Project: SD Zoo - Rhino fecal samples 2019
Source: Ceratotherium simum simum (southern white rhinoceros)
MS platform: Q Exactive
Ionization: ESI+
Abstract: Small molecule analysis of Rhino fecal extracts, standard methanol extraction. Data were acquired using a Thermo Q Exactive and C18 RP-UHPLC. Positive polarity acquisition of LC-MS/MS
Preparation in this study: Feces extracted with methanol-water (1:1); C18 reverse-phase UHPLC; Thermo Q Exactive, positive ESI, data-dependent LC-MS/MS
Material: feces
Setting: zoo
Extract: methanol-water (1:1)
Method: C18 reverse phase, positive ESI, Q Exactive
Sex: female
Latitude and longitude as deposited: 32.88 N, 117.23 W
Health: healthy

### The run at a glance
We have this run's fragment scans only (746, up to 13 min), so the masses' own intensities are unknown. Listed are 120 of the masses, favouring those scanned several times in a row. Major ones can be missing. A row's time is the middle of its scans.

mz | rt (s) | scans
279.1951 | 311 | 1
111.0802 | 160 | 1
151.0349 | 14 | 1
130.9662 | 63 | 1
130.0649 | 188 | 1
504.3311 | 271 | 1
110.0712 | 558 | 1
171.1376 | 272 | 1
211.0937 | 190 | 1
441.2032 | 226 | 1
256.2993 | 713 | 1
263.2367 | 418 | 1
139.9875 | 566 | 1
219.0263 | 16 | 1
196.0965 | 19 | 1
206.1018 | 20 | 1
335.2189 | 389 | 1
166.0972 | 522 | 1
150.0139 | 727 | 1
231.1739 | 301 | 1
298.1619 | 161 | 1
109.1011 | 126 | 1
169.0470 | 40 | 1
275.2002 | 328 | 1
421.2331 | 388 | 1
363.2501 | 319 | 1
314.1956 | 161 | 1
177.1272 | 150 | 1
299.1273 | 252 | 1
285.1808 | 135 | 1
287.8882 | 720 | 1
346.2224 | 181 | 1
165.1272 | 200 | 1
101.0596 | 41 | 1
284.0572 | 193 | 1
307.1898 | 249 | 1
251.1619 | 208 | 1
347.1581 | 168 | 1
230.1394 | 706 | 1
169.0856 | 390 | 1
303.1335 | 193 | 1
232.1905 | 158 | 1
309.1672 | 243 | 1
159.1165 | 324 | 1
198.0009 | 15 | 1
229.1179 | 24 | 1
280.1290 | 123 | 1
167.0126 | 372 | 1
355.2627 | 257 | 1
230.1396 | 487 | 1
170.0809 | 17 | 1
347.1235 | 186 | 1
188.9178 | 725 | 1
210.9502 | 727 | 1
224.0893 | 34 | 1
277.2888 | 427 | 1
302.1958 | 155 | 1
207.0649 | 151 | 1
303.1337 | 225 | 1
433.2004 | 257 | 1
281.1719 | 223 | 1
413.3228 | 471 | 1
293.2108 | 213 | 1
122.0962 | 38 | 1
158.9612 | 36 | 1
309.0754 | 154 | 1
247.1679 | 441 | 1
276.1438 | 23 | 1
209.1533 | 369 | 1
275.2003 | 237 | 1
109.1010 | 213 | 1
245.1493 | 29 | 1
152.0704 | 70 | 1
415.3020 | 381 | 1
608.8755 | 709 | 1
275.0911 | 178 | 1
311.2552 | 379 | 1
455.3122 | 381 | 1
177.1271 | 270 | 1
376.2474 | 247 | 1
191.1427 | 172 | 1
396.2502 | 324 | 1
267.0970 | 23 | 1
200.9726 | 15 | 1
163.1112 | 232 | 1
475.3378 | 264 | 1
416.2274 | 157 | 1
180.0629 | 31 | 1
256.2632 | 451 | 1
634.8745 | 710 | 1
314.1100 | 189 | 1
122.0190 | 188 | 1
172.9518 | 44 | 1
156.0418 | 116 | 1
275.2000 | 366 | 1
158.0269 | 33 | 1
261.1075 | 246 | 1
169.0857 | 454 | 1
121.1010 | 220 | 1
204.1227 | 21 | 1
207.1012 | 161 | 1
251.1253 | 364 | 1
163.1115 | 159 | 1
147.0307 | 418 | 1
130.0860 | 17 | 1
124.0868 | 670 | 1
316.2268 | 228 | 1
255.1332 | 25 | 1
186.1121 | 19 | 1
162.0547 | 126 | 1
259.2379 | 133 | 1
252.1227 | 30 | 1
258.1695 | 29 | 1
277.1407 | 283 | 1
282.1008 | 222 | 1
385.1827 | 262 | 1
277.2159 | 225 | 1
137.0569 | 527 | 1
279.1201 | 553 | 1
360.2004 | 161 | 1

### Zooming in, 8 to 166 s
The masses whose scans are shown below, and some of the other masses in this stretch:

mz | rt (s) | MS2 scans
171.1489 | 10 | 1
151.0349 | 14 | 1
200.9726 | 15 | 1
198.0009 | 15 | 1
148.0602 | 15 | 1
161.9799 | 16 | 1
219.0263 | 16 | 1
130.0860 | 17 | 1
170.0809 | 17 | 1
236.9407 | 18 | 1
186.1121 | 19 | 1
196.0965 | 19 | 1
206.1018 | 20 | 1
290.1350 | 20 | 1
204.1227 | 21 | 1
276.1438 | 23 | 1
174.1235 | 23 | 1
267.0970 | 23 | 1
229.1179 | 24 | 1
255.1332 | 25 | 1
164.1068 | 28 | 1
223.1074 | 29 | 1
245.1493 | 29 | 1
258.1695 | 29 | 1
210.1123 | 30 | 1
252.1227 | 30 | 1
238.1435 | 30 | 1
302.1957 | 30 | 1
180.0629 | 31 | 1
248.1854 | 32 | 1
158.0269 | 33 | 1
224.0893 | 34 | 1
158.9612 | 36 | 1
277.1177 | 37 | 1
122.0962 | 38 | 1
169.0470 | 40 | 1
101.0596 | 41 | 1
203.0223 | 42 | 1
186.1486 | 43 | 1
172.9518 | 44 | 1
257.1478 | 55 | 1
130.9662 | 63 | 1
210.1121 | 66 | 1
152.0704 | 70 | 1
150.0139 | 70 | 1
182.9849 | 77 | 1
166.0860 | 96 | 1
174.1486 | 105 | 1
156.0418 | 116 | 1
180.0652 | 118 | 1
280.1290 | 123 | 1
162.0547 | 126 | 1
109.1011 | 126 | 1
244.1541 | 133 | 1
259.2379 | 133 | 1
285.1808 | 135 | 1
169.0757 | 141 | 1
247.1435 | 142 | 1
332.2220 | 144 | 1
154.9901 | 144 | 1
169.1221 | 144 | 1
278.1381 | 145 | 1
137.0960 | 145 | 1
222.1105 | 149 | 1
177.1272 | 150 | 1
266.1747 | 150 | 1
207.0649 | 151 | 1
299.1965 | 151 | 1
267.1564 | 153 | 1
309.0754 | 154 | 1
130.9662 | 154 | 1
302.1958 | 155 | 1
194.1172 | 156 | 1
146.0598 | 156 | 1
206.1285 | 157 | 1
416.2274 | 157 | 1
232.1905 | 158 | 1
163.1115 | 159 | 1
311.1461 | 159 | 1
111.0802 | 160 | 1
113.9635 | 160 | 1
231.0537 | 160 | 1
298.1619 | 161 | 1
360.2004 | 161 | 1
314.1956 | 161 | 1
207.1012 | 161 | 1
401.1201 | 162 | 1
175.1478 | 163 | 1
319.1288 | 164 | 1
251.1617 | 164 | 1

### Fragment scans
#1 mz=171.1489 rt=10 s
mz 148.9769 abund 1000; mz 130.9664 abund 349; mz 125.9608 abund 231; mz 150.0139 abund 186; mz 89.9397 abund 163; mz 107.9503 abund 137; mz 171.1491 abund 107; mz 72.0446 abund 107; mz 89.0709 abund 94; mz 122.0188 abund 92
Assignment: Tentative composition C9H19N2O+. Some main peaks are unassigned, so the spectrum may be mixed.

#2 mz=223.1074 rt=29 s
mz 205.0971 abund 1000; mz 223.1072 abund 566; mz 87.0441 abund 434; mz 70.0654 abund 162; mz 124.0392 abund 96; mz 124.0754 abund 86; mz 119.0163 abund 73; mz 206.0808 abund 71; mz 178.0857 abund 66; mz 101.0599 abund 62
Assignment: Composition C11H15N2O3+; not identified further.
Peaks: 70.0654 C4H8N+; 87.0441 C4H7O2+; 101.0599 C5H9O2+; 124.0392 C6H6NO2+ loss of C5H9NO; 124.0754 C7H10NO+ loss of C4H5NO2; 178.0857 C10H12NO2+ loss of CH3NO; 205.0971 C11H13N2O2+ loss of H2O; 206.0808 C11H12NO3+ loss of NH3; 223.1072 C11H15N2O3+ precursor

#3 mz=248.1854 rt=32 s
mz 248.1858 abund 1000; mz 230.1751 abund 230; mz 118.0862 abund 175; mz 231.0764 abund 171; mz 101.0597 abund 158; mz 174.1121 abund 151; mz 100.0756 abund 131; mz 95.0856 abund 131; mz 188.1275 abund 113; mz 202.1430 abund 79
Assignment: Composition C12H26NO4+; not identified further.
Peaks: 95.0856 C7H11+; 100.0756 C5H10NO+; 101.0597 C5H9O2+; 118.0862 C5H12NO2+; 174.1121 C8H16NO3+ loss of C4H10O; 188.1275 C9H18NO3+ loss of C3H8O; 202.1430 C10H20NO3+ loss of C2H6O; 230.1751 C12H24NO3+ loss of H2O; 248.1858 C12H26NO4+ precursor

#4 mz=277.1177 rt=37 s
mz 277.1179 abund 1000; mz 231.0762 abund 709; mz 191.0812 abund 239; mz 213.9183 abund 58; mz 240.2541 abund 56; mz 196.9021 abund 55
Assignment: Likely formula C14H16N2O4 ([M+H]+, ion C14H17N2O4+).
Ranked candidates for C14H16N2O4 [M+H]+: Oxagrelate, CCOC(=O)c1c(C)cc2c(CO)n[nH]c(=O)c2c1C: 36%; not listed: 64%
Peaks: 191.0812 C10H11N2O2+ loss of C4H6O2; 231.0762 C12H11N2O3+ loss of C2H6O; 277.1179 C14H17N2O4+ precursor

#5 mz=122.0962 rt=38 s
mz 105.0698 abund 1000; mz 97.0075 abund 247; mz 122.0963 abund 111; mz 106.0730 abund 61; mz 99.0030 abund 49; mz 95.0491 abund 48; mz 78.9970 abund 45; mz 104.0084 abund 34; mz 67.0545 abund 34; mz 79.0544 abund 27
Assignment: Composition C8H12N+; not identified further.
Peaks: 105.0698 C8H9+ loss of NH3; 122.0963 C8H12N+ precursor

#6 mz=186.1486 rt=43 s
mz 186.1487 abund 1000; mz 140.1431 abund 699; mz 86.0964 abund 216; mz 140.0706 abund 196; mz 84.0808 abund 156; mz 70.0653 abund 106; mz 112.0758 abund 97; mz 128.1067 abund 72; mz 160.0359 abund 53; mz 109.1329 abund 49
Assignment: Likely formula C10H19NO2 ([M+H]+, ion C10H20NO2+).
Peaks: 70.0653 C4H8N+; 84.0808 C5H10N+; 86.0964 C5H12N+; 112.0758 C6H10NO+ loss of C4H10O; 128.1067 C7H14NO+ loss of C3H6O; 140.1431 C9H18N+ loss of CH2O2; 186.1487 C10H20NO2+ precursor

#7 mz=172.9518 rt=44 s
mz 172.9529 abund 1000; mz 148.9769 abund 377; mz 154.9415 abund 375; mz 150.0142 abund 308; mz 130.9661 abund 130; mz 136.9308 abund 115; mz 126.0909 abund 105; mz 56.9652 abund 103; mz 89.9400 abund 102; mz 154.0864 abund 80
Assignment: Neutral losses: H2O to 154.9415, 2 H2O to 136.9308.

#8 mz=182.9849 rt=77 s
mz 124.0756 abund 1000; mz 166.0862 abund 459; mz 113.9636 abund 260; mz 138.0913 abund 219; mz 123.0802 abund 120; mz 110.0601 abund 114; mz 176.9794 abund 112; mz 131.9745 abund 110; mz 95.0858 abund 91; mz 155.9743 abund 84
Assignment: Reads as iron adduct ion (FeC5H7N2O2+).

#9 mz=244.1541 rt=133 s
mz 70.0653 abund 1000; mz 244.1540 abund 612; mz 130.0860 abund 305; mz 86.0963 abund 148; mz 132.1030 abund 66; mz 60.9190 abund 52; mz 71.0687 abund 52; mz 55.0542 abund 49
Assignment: Composition C12H22NO4+; not identified further.
Peaks: 55.0542 C4H7+; 70.0653 C4H8N+; 86.0963 C5H12N+; 130.0860 C6H12NO2+; 244.1540 C12H22NO4+ precursor

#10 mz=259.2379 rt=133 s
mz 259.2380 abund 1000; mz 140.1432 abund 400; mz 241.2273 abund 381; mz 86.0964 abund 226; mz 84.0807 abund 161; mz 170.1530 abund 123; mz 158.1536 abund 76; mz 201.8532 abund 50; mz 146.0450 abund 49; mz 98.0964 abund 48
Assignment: Likely formula C14H30N2O2 ([M+H]+, ion C14H31N2O2+).
Peaks: 84.0807 C5H10N+; 86.0964 C5H12N+; 98.0964 C6H12N+; 140.1432 C9H18N+; 158.1536 C9H20NO+; 170.1530 C10H20NO+ loss of C4H11NO; 241.2273 C14H29N2O+ loss of H2O; 259.2380 C14H31N2O2+ precursor

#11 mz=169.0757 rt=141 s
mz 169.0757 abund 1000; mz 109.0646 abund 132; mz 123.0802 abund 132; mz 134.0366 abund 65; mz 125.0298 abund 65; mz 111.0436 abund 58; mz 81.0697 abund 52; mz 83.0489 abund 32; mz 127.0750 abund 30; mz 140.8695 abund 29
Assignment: Small ions: 81.0697 C6H9+.

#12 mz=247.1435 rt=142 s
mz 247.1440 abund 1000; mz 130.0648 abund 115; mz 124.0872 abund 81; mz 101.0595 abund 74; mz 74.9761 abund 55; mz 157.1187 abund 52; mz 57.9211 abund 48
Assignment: Tentative composition C14H19N2O2+.
Peaks: 101.0595 C5H9O2+; 130.0648 C9H8N+; 247.1440 C14H19N2O2+ precursor

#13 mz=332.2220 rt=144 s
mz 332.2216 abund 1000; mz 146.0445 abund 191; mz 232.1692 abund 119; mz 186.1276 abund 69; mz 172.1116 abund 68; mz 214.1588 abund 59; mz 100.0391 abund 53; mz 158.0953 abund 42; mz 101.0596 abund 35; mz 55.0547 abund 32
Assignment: Tentative composition C20H30NO3+. A better scan would help confirm this.
Peaks: 55.0547 C4H7+; 100.0391 C4H6NO2+; 101.0596 C5H9O2+; 158.0953 C11H12N+; 172.1116 C12H14N+; 186.1276 C13H16N+; 214.1588 C15H20N+; 232.1692 C15H22NO+; 332.2216 C20H30NO3+ precursor

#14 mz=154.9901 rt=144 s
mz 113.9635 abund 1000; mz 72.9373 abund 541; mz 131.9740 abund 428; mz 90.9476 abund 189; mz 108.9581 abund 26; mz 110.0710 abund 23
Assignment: Likely inorganic or metal-containing ion.

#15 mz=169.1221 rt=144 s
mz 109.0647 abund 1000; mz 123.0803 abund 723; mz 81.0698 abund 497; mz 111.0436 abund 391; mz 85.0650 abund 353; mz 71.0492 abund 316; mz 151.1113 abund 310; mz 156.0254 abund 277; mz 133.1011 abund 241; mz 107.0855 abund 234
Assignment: Likely formula C10H16O2 ([M+H]+, ion C10H17O2+).
Ranked candidates for C10H16O2 [M+H]+: diosphenol, CC1=C(O)C(=O)C(C(C)C)CC1: 9%; Geranic acid, CC(C)=CCCC(C)=CC(=O)O: 5%; Massoia lactone, CCCCCC1CC=CC(=O)O1: 4%; not listed: 82%
Peaks: 71.0492 C4H7O+ loss of C6H10O; 81.0698 C6H9+ loss of C4H8O2; 85.0650 C5H9O+ loss of C5H8O; 107.0855 C8H11+ loss of C2H6O2; 109.0647 C7H9O+ loss of C3H8O; 111.0436 C6H7O2+ loss of C4H10; 123.0803 C8H11O+ loss of C2H6O; 133.1011 C10H13+ loss of 2 H2O; 151.1113 C10H15O+ loss of H2O

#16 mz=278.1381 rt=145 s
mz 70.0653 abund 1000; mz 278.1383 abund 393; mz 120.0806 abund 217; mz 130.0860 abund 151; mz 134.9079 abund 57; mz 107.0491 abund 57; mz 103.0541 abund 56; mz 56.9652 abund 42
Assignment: Composition C15H20NO4+; not identified further.
Peaks: 70.0653 C4H8N+; 103.0541 C8H7+; 107.0491 C7H7O+; 120.0806 C8H10N+; 130.0860 C6H12NO2+; 278.1383 C15H20NO4+ precursor

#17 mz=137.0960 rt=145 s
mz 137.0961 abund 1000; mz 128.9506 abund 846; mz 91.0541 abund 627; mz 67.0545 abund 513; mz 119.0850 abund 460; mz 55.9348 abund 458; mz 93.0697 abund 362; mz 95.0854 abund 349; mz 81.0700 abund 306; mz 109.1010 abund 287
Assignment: Composition C9H13O+; not identified further.
Peaks: 67.0545 C5H7+ loss of C4H6O; 81.0700 C6H9+ loss of C3H4O; 91.0541 C7H7+ loss of C2H6O; 93.0697 C7H9+ loss of C2H4O; 95.0854 C7H11+ loss of C2H2O; 109.1010 C8H13+ loss of CO; 119.0850 C9H11+ loss of H2O; 137.0961 C9H13O+ precursor

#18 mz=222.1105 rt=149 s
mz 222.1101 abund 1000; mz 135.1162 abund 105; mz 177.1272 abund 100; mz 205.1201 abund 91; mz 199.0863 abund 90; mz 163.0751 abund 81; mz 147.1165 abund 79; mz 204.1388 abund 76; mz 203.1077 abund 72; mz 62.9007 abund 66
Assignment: Composition C10H17NNaO3+; not identified further. This ion alone may not settle the call.

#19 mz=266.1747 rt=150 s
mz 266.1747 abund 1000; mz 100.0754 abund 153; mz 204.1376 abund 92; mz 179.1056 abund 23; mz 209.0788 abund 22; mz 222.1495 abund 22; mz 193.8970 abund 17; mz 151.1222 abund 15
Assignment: Likely formula C15H23NO3 ([M+H]+, ion C15H24NO3+).
Peaks: 100.0754 C5H10NO+; 179.1056 C11H15O2+ loss of C4H9NO; 204.1376 C13H18NO+ loss of C2H6O2; 222.1495 C13H20NO2+ loss of C2H4O; 266.1747 C15H24NO3+ precursor

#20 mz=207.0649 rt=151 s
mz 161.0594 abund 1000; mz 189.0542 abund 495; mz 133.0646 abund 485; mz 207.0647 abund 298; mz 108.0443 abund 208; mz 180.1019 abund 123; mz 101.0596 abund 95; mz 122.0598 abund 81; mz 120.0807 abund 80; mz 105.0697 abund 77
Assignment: Likely formula C11H10O4 ([M+H]+, ion C11H11O4+).
Peaks: 105.0697 C8H9+; 133.0646 C9H9O+ loss of C2H2O3; 161.0594 C10H9O2+ loss of CH2O2; 189.0542 C11H9O3+ loss of H2O; 207.0647 C11H11O4+ precursor

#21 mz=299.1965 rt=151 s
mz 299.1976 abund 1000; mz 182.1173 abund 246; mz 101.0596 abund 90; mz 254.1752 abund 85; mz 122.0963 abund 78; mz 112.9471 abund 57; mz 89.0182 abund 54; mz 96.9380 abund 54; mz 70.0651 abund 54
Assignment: Neutral losses: CH3NO to 254.1752. Small ions: 122.0963 C8H12N+, 101.0596 C5H9O2+, 70.0651 C4H8N+. Ranked ion formulas (unconfirmed): C15H27N2O4+, score 0.32.

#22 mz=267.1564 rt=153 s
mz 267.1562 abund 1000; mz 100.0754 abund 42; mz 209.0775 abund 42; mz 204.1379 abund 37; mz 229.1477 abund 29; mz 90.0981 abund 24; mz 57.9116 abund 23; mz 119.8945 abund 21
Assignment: Tentative composition C13H24NaO4+. A better scan would help confirm this.

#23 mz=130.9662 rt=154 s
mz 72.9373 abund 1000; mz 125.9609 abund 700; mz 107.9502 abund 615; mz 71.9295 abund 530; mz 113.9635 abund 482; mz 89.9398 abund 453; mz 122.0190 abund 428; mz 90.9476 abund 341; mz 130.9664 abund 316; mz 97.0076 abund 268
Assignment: Reads as iron adduct ion (FeC2H5NO2+).

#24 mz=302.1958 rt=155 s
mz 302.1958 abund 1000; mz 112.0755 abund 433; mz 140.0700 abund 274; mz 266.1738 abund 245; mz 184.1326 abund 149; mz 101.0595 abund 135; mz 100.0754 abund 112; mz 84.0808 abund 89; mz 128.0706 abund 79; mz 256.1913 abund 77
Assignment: Likely formula C15H27NO5 ([M+H]+, ion C15H28NO5+).
Peaks: 84.0808 C5H10N+; 100.0754 C5H10NO+; 101.0595 C5H9O2+; 112.0755 C6H10NO+; 128.0706 C6H10NO2+; 140.0700 C7H10NO2+; 184.1326 C10H18NO2+; 256.1913 C14H26NO3+ loss of CH2O2; 302.1958 C15H28NO5+ precursor

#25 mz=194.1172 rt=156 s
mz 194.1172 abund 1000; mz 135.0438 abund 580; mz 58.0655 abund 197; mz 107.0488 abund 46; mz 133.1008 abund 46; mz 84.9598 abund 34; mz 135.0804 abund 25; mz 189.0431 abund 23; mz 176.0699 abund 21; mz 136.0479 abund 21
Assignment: [M]+ of C11H16NO2; best candidate, uncertain: (4-carboxyphenyl)methyl-trimethylazanium, C[N+](C)(C)Cc1ccc(C(=O)O)cc1.
Ranked candidates for C11H16NO2 [M]+: (4-carboxyphenyl)methyl-trimethylazanium, C[N+](C)(C)Cc1ccc(C(=O)O)cc1: 55%; (3-carboxyphenyl)methyl-trimethylazanium, C[N+](C)(C)Cc1cccc(C(=O)O)c1: 6%; not listed: 39%
Peaks: 58.0655 C3H8N+; 107.0488 C7H7O+ loss of C4H9NO; 133.1008 C10H13+ loss of CH3NO2; 135.0438 C8H7O2+ loss of C3H9N; 135.0804 C9H11O+ loss of C2H5NO; 194.1172 C11H16NO2+ precursor

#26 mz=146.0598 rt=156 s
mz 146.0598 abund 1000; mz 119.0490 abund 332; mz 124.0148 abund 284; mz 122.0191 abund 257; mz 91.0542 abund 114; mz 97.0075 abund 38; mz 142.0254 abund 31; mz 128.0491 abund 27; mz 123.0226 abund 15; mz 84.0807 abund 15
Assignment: Composition C9H8NO+; not identified further.

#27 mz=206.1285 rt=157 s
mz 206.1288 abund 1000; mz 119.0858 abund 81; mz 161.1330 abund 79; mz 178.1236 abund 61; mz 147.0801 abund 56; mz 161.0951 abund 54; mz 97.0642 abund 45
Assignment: Tentative composition C11H16N3O+. This ion alone may not settle the call.

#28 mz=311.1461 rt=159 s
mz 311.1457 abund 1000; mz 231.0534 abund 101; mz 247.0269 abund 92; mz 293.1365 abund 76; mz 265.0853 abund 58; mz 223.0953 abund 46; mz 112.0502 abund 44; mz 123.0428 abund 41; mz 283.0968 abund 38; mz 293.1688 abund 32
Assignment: Tentative composition C14H24NaO6+. A better scan would help confirm this.

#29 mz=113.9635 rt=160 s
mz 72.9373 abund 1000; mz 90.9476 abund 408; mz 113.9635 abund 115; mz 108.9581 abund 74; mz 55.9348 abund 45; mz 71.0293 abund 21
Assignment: Reads as iron adduct ion (FeC2H4NO+).

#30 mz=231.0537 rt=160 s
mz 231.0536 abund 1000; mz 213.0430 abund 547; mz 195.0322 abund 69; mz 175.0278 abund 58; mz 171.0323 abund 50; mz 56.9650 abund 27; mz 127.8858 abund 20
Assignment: Likely metal adduct ion.

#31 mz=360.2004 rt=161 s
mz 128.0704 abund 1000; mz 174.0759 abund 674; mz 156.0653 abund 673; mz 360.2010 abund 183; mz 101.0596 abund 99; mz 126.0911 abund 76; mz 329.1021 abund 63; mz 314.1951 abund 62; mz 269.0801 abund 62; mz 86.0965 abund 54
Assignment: Likely formula C17H29NO7 ([M+H]+, ion C17H30NO7+). Class: Carboxylic acids and derivatives.
Peaks: 86.0965 C5H12N+; 101.0596 C5H9O2+; 126.0911 C7H12NO+; 128.0704 C6H10NO2+; 156.0653 C7H10NO3+; 174.0759 C7H12NO4+; 314.1951 C16H28NO5+ loss of CH2O2; 360.2010 C17H30NO7+ precursor

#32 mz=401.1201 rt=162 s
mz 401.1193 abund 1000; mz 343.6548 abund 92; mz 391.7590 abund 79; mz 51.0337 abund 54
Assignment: Tentative composition C19H22NaO8+. This ion alone may not settle the call.

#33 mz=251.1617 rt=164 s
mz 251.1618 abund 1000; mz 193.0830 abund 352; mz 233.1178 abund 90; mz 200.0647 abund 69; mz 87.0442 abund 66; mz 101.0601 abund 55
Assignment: Likely formula C13H24O3 ([M+Na]+, ion C13H24NaO3+). A better scan would help confirm this.
Ranked candidates for C13H24O3 [M+Na]+: menthyl lactate, CC1CCC(C(C)C)C(OC(=O)C(C)O)C1: 24%; not listed: 76%
Peaks: 87.0442 C4H7O2+; 101.0601 C5H9O2+; 193.0830 C9H14NaO3+ loss of C4H10; 251.1618 C13H24NaO3+ precursor

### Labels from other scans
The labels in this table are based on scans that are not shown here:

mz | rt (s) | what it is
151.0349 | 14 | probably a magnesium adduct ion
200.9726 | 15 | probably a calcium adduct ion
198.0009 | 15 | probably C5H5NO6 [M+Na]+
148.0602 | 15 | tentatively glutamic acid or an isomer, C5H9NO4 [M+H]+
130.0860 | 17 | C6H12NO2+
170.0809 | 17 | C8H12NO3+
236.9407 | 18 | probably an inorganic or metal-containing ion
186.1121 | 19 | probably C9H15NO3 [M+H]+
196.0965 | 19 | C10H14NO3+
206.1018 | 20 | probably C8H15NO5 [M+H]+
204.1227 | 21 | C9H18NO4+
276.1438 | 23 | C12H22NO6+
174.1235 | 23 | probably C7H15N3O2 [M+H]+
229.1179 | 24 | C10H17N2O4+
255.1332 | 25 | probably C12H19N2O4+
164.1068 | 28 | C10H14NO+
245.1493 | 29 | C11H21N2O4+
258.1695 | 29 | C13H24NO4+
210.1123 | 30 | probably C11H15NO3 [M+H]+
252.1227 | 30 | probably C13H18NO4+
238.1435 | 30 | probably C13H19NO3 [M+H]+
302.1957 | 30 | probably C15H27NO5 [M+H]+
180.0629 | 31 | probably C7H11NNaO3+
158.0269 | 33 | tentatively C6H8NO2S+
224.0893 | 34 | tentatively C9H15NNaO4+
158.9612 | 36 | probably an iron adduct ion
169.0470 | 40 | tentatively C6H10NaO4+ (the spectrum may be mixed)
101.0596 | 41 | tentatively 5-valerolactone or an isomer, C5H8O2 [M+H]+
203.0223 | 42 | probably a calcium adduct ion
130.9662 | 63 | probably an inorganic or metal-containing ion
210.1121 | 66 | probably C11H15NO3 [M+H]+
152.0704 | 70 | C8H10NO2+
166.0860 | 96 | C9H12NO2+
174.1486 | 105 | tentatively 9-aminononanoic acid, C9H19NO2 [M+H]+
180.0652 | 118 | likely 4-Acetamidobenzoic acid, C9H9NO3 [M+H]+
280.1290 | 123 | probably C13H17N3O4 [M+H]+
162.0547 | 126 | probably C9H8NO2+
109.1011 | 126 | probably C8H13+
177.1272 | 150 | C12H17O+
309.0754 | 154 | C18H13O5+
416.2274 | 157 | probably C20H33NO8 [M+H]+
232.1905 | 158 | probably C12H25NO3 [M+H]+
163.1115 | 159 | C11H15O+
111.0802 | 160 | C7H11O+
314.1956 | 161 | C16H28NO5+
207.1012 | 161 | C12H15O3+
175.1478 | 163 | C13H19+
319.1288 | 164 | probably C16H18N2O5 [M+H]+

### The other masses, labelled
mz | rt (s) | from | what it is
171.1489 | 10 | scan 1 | tentatively C9H19N2O+ (the spectrum may be mixed)
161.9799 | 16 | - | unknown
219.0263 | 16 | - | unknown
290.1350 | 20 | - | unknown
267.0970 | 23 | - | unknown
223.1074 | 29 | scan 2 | C11H15N2O3+
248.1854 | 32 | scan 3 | C12H26NO4+
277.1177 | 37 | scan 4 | probably C14H16N2O4 [M+H]+
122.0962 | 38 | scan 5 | C8H12N+
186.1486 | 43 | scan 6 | probably C10H19NO2 [M+H]+
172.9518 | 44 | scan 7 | unknown
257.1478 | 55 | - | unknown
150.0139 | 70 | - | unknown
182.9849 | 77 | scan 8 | probably an iron adduct ion
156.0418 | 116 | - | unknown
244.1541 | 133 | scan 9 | C12H22NO4+
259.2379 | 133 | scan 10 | probably C14H30N2O2 [M+H]+
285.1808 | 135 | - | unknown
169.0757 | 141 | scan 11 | unknown
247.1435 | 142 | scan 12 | tentatively C14H19N2O2+
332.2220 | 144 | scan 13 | tentatively C20H30NO3+
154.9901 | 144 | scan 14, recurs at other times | probably an inorganic or metal-containing ion (perhaps background, or a peak's tail)
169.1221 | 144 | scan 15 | probably C10H16O2 [M+H]+
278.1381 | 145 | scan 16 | C15H20NO4+
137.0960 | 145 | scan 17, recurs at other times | C9H13O+ (perhaps background, or a peak's tail)
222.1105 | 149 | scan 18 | probably C10H17NNaO3+
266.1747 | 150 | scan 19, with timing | probably [M+H-2H2O]+ of the molecule that gives 302.1958 (C15H27NO5)
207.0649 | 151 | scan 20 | probably C11H10O4 [M+H]+
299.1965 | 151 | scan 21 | unknown
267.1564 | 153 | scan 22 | tentatively C13H24NaO4+
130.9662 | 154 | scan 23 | probably an iron adduct ion
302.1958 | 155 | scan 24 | probably C15H27NO5 [M+H]+
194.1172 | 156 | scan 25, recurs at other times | tentatively (4-carboxyphenyl)methyl-trimethylazanium, C11H16NO2 [M]+, usually a lab contaminant (perhaps background, or a peak's tail)
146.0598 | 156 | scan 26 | probably C9H8NO+
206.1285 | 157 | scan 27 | tentatively C11H16N3O+
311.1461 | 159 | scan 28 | tentatively C14H24NaO6+
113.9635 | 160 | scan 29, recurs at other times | probably an iron adduct ion (perhaps background, or a peak's tail)
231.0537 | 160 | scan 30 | probably a metal adduct ion
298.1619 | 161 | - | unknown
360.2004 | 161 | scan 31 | probably C17H29NO7 [M+H]+
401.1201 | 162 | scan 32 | tentatively C19H22NaO8+
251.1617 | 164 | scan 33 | probably C13H24O3 [M+Na]+

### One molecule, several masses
- At 155 s, 2 masses probably come from one molecule, C15H27NO5: 302.1958 [M+H]+ and 266.1747 [M+H-2H2O]+.